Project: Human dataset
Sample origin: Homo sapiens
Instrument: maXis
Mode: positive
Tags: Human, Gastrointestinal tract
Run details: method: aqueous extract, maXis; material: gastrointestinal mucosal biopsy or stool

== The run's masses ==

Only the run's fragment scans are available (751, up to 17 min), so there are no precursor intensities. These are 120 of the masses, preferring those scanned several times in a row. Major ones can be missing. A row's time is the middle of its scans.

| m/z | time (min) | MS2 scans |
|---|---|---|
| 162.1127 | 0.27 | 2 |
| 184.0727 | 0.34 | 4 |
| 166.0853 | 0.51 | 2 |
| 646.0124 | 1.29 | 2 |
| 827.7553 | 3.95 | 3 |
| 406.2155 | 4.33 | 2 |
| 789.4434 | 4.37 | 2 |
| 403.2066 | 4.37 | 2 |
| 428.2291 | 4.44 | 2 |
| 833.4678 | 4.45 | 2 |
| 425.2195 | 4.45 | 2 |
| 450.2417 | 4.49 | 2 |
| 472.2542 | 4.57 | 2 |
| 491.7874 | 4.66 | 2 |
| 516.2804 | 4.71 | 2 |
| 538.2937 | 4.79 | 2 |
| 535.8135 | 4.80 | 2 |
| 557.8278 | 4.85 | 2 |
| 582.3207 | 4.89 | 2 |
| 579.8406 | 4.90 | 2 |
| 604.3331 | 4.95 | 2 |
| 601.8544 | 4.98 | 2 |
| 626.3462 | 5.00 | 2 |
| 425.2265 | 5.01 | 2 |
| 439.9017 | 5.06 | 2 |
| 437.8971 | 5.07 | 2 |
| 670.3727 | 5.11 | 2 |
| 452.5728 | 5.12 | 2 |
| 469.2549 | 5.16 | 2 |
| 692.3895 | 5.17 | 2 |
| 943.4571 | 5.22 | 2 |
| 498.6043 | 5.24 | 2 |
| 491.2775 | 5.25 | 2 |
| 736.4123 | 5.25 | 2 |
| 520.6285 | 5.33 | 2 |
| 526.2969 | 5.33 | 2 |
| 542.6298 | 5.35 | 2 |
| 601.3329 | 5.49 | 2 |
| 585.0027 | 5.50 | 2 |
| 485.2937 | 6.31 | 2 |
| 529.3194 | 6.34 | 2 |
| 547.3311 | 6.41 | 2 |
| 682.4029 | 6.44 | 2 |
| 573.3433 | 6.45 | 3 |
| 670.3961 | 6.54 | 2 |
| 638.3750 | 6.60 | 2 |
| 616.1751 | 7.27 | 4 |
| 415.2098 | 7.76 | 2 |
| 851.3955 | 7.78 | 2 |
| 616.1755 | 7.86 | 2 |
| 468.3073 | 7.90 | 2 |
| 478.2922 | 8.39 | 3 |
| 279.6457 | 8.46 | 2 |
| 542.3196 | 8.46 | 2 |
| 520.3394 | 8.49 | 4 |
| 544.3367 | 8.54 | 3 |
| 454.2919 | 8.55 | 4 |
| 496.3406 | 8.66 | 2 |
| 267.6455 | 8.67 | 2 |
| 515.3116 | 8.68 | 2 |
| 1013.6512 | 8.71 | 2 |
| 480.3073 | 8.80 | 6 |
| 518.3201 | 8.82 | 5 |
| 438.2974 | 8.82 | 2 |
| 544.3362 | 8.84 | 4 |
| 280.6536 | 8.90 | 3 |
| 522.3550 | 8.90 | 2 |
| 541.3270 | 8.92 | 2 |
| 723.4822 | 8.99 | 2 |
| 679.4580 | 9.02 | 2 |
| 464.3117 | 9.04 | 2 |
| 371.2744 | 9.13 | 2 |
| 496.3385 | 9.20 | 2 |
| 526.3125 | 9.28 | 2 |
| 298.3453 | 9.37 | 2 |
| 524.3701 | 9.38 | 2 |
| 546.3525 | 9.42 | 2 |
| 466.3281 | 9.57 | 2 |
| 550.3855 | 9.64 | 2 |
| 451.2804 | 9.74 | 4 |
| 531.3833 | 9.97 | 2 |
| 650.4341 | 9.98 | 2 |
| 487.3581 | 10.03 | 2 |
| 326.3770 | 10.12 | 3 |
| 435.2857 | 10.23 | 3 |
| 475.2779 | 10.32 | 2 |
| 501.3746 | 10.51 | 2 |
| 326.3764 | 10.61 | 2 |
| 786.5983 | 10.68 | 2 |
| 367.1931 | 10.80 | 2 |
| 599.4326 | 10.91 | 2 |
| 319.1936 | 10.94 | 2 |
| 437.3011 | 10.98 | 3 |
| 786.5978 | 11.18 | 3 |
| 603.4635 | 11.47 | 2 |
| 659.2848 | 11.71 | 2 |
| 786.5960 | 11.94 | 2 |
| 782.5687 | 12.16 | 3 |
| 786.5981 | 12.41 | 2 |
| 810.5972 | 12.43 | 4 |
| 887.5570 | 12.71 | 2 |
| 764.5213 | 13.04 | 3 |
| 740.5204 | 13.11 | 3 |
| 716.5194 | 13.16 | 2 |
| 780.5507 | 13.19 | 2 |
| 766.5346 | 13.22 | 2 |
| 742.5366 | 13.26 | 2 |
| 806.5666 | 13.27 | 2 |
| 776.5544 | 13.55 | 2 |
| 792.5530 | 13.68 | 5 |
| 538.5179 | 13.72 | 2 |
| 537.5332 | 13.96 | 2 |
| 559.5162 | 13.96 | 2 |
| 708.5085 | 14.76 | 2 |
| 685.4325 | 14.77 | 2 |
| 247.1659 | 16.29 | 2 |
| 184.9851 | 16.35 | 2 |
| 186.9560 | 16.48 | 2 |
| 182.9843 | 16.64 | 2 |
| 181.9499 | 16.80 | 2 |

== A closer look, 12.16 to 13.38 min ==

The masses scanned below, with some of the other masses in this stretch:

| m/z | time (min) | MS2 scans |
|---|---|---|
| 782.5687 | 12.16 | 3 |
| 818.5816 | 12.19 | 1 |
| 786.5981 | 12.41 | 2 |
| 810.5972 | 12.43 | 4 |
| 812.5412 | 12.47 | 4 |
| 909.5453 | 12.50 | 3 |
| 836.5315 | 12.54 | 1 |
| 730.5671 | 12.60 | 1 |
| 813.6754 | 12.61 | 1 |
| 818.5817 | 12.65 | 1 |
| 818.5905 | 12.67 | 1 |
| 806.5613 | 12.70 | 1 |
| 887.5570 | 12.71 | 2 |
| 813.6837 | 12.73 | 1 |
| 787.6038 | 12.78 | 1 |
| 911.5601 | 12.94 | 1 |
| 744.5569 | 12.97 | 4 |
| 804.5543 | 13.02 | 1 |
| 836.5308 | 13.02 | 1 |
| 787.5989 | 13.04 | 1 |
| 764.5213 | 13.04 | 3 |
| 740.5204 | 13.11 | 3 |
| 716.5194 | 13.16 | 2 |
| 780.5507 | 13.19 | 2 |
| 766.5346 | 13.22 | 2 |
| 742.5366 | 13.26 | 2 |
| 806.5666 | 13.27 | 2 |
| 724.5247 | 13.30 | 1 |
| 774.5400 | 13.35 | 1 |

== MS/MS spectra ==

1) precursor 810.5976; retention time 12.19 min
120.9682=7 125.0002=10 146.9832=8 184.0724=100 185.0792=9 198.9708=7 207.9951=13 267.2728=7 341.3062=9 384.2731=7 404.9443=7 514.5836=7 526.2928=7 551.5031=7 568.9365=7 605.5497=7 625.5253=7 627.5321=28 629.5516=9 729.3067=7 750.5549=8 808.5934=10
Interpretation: Probably PC 38:4, C46H84NO8P, as [M+H]+. Confidence 0.82.
Assigned peaks: 629.5516 C41H73O4+; 627.5321 C41H71O4+; 605.5497 C39H73O4+; 551.5031 C35H67O4+; 526.2928 C27H45NO7P+; 384.2731 C21H38NO5+; 185.0792 C9H13O4+; 184.0724 C5H15NO4P+; 146.9832 C4H4O4P+; 125.0002 C2H6O4P+; 120.9682 C2H2O4P+

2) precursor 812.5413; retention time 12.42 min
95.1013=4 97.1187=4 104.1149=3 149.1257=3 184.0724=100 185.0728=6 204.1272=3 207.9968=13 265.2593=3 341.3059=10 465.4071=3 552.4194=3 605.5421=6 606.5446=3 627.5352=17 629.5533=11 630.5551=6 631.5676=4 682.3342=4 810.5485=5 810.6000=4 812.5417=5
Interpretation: Ion C44H79NO10P+, likely [M+H]+ of C44H78NO10P; structure open. Confidence 0.98. Class: Glycerophospholipids.
Assigned peaks: 812.5417 precursor; 631.5676 C41H75O4+; 629.5533 C41H73O4+; 627.5352 C41H71O4+; 341.3059 C21H41O3+; 184.0724 C5H15NO4P+

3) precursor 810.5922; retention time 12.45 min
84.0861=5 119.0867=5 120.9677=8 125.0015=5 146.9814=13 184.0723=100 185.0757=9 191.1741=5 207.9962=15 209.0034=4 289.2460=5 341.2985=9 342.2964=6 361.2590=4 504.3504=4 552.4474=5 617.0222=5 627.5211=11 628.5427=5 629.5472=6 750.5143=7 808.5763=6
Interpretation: Ion formula probably C46H85NO8P+. Confidence 0.63.
Assigned peaks: 629.5472 C41H73O4+; 342.2964 C20H40NO3+; 184.0723 C5H15NO4P+; 120.9677 C2H2O4P+

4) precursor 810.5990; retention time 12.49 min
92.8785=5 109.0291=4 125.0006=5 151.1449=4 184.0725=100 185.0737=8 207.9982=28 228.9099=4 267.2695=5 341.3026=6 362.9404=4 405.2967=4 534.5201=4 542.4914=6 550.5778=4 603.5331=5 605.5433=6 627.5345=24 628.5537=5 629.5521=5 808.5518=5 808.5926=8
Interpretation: Probably PC 38:4, C46H84NO8P, as [M+H]+. Confidence 0.82.
Assigned peaks: 629.5521 C41H73O4+; 627.5345 C41H71O4+; 603.5331 C39H71O4+; 542.4914 C36H64NO2+; 534.5201 C35H68NO2+; 405.2967 C25H41O4+; 341.3026 C21H41O3+; 267.2695 C18H35O+; 207.9982 C5H7NO6P+; 184.0725 C5H15NO4P+; 125.0006 C2H6O4P+

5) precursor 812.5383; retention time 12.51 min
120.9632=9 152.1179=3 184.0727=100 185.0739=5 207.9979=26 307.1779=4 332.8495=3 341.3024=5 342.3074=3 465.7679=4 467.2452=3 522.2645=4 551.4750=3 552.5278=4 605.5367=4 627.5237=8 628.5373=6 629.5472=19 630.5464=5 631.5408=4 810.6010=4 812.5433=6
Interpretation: Probably PS 38:4, C44H78NO10P, as [M+H]+. Confidence 0.75.
Assigned peaks: 812.5433 precursor; 630.5464 C40H72NO4+; 629.5472 C41H73O4+; 628.5373 C37H75NO4P+; 341.3024 C21H41O3+; 184.0727 C5H15NO4P+

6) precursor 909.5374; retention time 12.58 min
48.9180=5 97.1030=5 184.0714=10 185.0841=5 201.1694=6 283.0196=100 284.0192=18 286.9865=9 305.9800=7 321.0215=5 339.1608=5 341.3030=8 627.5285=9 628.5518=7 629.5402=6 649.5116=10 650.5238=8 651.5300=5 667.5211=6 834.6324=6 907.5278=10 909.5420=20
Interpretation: Ion C47H83NaO13P+, likely [M+Na]+ of C47H83O13P; structure open. A better scan would help confirm this. Confidence 0.70.
Assigned peaks: 909.5420 precursor; 341.3030 C21H41O3+; 339.1608 C21H23O4+

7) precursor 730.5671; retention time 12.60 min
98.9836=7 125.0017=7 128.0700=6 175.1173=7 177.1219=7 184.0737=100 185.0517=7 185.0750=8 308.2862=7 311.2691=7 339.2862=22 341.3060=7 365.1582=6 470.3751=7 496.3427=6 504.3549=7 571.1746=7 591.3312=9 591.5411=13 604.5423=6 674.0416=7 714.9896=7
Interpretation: Ion formula probably C41H81NO7P+.
Assigned peaks: 604.5423 C35H75NO4P+; 591.5411 C35H76O4P+; 470.3751 C27H53NO3P+; 341.3060 C21H41O3+; 339.2862 C21H39O3+; 128.0700 C6H10NO2+; 98.9836 H4O4P+

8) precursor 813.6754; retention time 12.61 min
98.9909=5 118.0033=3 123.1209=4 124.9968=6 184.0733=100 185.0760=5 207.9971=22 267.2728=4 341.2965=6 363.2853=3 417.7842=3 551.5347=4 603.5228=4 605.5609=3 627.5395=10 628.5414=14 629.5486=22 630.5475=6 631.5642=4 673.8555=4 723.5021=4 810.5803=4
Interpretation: Ion C47H94N2O6P+, likely [M+H]+ of C47H93N2O6P; structure open. A better scan would help confirm this. Confidence 0.78.
Assigned peaks: 628.5414 C37H75NO4P+; 184.0733 C5H15NO4P+; 124.9968 C4HN2O3+

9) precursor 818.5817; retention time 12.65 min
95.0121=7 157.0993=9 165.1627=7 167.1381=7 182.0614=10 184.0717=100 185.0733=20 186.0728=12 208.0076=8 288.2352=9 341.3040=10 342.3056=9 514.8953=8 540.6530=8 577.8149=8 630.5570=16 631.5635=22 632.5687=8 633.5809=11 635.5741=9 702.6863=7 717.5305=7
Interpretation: A weak lead: PC 36:2;O2, C44H84NO10P, [M+H]+. A better scan would help confirm this. Confidence 0.66.
Assigned peaks: 635.5741 C37H80O5P+; 633.5809 C41H77O4+; 631.5635 C41H75O4+; 630.5570 C37H77NO4P+; 341.3040 C21H41O3+; 184.0717 C5H15NO4P+; 165.1627 C12H21+; 95.0121 C5H3O2+

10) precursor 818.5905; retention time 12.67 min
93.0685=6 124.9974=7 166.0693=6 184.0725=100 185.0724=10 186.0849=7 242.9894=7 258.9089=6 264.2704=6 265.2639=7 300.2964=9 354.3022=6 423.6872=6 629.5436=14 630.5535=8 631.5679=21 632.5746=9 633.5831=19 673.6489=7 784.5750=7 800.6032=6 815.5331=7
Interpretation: A weak lead: PS 38:1, C44H84NO10P, [M+H]+. Confidence 0.58.
Assigned peaks: 633.5831 C41H77O4+; 632.5746 C37H79NO4P+; 631.5679 C41H75O4+; 630.5535 C37H77NO4P+; 242.9894 C5H8O9P+; 184.0725 C5H15NO4P+; 166.0693 C5H12NO5+; 93.0685 C7H9+

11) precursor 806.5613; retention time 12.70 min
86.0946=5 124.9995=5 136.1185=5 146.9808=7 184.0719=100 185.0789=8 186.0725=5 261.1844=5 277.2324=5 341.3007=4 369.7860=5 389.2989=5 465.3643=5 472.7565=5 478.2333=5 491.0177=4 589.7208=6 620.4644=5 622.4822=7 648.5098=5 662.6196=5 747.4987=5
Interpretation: Ion C46H81NO8P+, likely [M+H]+ of C46H80NO8P; structure open. Confidence 0.75. Class: Glycerophospholipids.
Assigned peaks: 747.4987 C43H72O8P+ loss of C3H9N; 648.5098 C39H71NO4P+; 620.4644 C33H67NO7P+; 478.2333 C25H37NO6P+; 261.1844 C17H25O2+; 185.0789 C9H13O4+; 184.0719 C5H15NO4P+; 124.9995 C2H6O4P+

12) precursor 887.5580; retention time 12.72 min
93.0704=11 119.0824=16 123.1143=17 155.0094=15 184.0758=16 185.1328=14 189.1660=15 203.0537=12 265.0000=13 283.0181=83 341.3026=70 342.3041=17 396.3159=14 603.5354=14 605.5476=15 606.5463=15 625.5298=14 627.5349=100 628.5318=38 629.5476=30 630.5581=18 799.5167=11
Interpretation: A weak lead: PI 38:4, C47H83O13P, [M+H]+. Confidence 0.58.
Assigned peaks: 629.5476 C41H73O4+; 627.5349 C41H71O4+; 605.5476 C39H73O4+; 603.5354 C39H71O4+; 341.3026 C21H41O3+; 203.0537 C8H11O6+; 185.1328 C14H17+; 155.0094 C3H8O5P+; 93.0704 C7H9+

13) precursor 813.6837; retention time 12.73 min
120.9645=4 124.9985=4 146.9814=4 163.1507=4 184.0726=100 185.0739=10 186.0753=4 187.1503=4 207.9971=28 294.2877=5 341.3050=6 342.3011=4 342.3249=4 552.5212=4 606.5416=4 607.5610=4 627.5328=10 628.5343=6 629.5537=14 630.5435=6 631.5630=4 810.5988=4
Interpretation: Ion C47H94N2O6P+, likely [M+H]+ of C47H93N2O6P; structure open. Confidence 0.89. Class: Sphingolipids.
Assigned peaks: 184.0726 C5H15NO4P+

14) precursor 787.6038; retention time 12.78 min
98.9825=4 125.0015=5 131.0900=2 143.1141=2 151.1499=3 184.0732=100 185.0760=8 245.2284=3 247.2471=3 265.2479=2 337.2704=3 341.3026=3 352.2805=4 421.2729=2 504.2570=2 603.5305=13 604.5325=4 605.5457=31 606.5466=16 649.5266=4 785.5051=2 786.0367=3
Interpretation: Ion formula probably C44H85NO8P+. Confidence 0.88. Class: Glycerophospholipids. The selected precursor is its M+1 isotope peak.

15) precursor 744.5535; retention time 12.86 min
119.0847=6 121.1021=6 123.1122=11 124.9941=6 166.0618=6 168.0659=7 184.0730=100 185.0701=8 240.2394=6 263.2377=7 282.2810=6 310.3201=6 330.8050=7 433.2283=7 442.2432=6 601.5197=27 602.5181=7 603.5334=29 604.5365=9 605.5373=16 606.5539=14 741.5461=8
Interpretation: Ion formula probably C41H79NO8P+. Confidence 0.78. Class: Glycerophospholipids.
Assigned peaks: 603.5334 C39H71O4+; 601.5197 C39H69O4+; 263.2377 C18H31O+; 184.0730 C5H15NO4P+; 168.0659 C8H10NO3+; 166.0618 C5H13NO3P+; 121.1021 C9H13+; 119.0847 C9H11+

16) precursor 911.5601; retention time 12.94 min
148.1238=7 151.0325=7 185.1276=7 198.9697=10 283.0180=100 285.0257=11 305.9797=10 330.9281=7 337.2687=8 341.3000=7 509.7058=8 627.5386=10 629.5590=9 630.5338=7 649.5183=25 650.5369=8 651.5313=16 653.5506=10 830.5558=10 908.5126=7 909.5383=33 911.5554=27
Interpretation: Ion C47H85NaO13P+, likely [M+Na]+ of C47H85O13P; structure open. Confidence 0.75. Class: Glycerophospholipids.
Assigned peaks: 911.5554 precursor; 627.5386 C36H77NaO4P+; 337.2687 C19H38NaO3+; 283.0180 C6H13NaO9P+

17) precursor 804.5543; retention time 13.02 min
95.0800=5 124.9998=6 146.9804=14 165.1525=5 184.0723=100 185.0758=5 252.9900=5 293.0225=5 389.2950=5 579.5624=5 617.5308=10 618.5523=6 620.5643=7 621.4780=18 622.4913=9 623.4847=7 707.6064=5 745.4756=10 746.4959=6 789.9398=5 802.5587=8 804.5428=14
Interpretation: Ion C46H79NO8P+, likely [M+H]+ of C46H78NO8P; structure open. Confidence 0.84. Class: Glycerophospholipids.
Assigned peaks: 804.5428 precursor; 745.4756 C43H70O8P+ loss of C3H9N; 252.9900 C10H6O6P+; 184.0723 C5H15NO4P+; 124.9998 C2H6O4P+

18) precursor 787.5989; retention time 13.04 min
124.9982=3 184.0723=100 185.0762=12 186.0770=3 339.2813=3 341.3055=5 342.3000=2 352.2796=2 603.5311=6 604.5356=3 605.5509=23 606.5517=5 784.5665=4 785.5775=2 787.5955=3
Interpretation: Ion formula probably C44H85NO8P+. The selected precursor is its M+1 isotope peak. Confidence 0.79.

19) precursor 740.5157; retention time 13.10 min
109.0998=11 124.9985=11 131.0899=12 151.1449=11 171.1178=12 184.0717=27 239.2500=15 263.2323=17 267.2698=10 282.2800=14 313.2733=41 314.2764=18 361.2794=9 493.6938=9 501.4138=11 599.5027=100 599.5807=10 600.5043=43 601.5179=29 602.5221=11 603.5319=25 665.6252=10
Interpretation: Ion formula probably C41H75NO8P+. Confidence 0.75. Class: Glycerophospholipids.
Assigned peaks: 603.5319 C39H71O4+; 601.5179 C39H69O4+; 599.5027 C39H67O4+; 313.2733 C19H37O3+; 282.2800 C18H36NO+; 184.0717 C5H15NO4P+; 171.1178 C13H15+; 124.9985 C2H6O4P+; 109.0998 C8H13+

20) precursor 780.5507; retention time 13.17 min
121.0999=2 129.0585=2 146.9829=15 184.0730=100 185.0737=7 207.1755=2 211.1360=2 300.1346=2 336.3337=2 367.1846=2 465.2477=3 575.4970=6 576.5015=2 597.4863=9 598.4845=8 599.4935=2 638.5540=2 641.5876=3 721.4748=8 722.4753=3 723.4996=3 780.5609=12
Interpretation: Ion formula probably C42H80NNaO8P+. Confidence 0.62. Class: Glycerophospholipids.
Assigned peaks: 721.4748 C39H71NaO8P+ loss of C3H9N; 146.9829 C4H4O4P+

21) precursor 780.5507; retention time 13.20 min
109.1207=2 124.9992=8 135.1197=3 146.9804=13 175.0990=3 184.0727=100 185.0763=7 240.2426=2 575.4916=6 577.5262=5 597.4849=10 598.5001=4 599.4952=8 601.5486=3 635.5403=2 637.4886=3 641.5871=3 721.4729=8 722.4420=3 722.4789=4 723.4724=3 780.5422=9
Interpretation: Ion formula probably C42H80NNaO8P+. Confidence 0.62. Class: Glycerophospholipids.
Assigned peaks: 780.5422 precursor; 721.4729 C39H71NaO8P+ loss of C3H9N; 146.9804 C2H5NaO4P+

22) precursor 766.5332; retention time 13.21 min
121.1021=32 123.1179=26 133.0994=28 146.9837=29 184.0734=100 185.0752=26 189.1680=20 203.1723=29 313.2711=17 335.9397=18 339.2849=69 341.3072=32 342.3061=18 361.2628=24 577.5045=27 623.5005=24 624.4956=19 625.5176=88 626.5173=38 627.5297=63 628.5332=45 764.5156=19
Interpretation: Ion formula probably C43H77NO8P+. Confidence 0.83. Class: Glycerophospholipids.
Assigned peaks: 625.5176 C41H69O4+; 313.2711 C19H37O3+; 184.0734 C5H15NO4P+; 146.9837 C4H4O4P+; 133.0994 C10H13+; 123.1179 C9H15+; 121.1021 C9H13+

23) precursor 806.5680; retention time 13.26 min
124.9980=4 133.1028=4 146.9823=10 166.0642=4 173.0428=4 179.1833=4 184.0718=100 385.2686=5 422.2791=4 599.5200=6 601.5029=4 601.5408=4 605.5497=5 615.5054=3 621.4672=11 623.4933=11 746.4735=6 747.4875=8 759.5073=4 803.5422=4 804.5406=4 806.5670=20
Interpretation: Ion C46H81NO8P+, likely [M+H]+ of C46H80NO8P; structure open. Confidence 0.91. Class: Glycerophospholipids.
Assigned peaks: 806.5670 precursor; 747.4875 C43H72O8P+ loss of C3H9N; 605.5497 C39H73O4+; 385.2686 C18H42O6P+; 184.0718 C5H15NO4P+

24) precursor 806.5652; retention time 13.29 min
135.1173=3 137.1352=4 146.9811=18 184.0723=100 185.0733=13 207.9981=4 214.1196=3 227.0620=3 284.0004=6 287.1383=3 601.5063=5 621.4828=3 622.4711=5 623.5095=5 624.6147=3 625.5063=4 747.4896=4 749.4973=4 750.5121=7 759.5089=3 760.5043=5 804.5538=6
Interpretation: Ion C46H81NO8P+, likely [M+H]+ of C46H80NO8P; structure open. Confidence 0.85. Class: Glycerophospholipids.
Assigned peaks: 747.4896 C43H72O8P+ loss of C3H9N; 184.0723 C5H15NO4P+

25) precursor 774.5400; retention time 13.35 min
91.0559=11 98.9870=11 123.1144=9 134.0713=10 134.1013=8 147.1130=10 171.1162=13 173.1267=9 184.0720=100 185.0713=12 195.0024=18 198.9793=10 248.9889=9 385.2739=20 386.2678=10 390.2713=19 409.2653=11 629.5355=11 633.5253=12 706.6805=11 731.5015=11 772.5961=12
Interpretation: Ion formula probably C45H77NO7P+. Confidence 0.71. Class: Glycerophospholipids.
Assigned peaks: 731.5015 C43H72O7P+ loss of C2H5N; 633.5253 C43H69O3+; 385.2739 C25H37O3+; 198.9793 C7H4O5P+; 184.0720 C5H15NO4P+; 171.1162 C13H15+

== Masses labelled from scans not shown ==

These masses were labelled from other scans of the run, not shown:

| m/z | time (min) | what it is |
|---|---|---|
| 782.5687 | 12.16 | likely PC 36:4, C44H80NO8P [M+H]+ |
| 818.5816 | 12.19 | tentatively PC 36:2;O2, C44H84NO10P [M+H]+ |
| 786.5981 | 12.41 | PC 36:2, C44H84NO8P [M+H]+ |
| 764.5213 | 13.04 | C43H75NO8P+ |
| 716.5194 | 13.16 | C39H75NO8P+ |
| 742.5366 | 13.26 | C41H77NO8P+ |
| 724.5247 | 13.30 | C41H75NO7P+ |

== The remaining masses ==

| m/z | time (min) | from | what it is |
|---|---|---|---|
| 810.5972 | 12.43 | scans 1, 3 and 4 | likely PC 38:4, C46H84NO8P [M+H]+ |
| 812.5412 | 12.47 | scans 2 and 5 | likely PS 38:4, C44H78NO10P [M+H]+ |
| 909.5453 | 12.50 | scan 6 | probably C47H83O13P [M+Na]+ |
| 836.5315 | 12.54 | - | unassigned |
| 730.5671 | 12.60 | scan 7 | tentatively C41H81NO7P+ |
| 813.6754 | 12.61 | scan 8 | probably C47H93N2O6P [M+H]+ |
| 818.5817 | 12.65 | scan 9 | tentatively PC 36:2;O2, C44H84NO10P [M+H]+ |
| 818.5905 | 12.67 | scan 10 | tentatively PS 38:1, C44H84NO10P [M+H]+ |
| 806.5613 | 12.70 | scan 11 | probably C46H80NO8P [M+H]+ |
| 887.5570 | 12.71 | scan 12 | tentatively PI 38:4, C47H83O13P [M+H]+ |
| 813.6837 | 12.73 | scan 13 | probably C47H93N2O6P [M+H]+ |
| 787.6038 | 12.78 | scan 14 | perhaps an isotope peak of C44H85NO8P+ |
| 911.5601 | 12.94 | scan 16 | probably C47H85O13P [M+Na]+ |
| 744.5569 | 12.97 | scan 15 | tentatively C41H79NO8P+ |
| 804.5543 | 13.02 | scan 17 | probably C46H78NO8P [M+H]+ |
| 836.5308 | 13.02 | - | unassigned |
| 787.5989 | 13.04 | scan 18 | perhaps an isotope peak of C44H85NO8P+ |
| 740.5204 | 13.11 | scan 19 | tentatively C41H75NO8P+ |
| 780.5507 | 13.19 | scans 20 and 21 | tentatively C42H80NNaO8P+ |
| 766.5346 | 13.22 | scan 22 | tentatively C43H77NO8P+ |
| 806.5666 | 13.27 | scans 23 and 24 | probably C46H80NO8P [M+H]+ |
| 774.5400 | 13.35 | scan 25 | tentatively C45H77NO7P+ |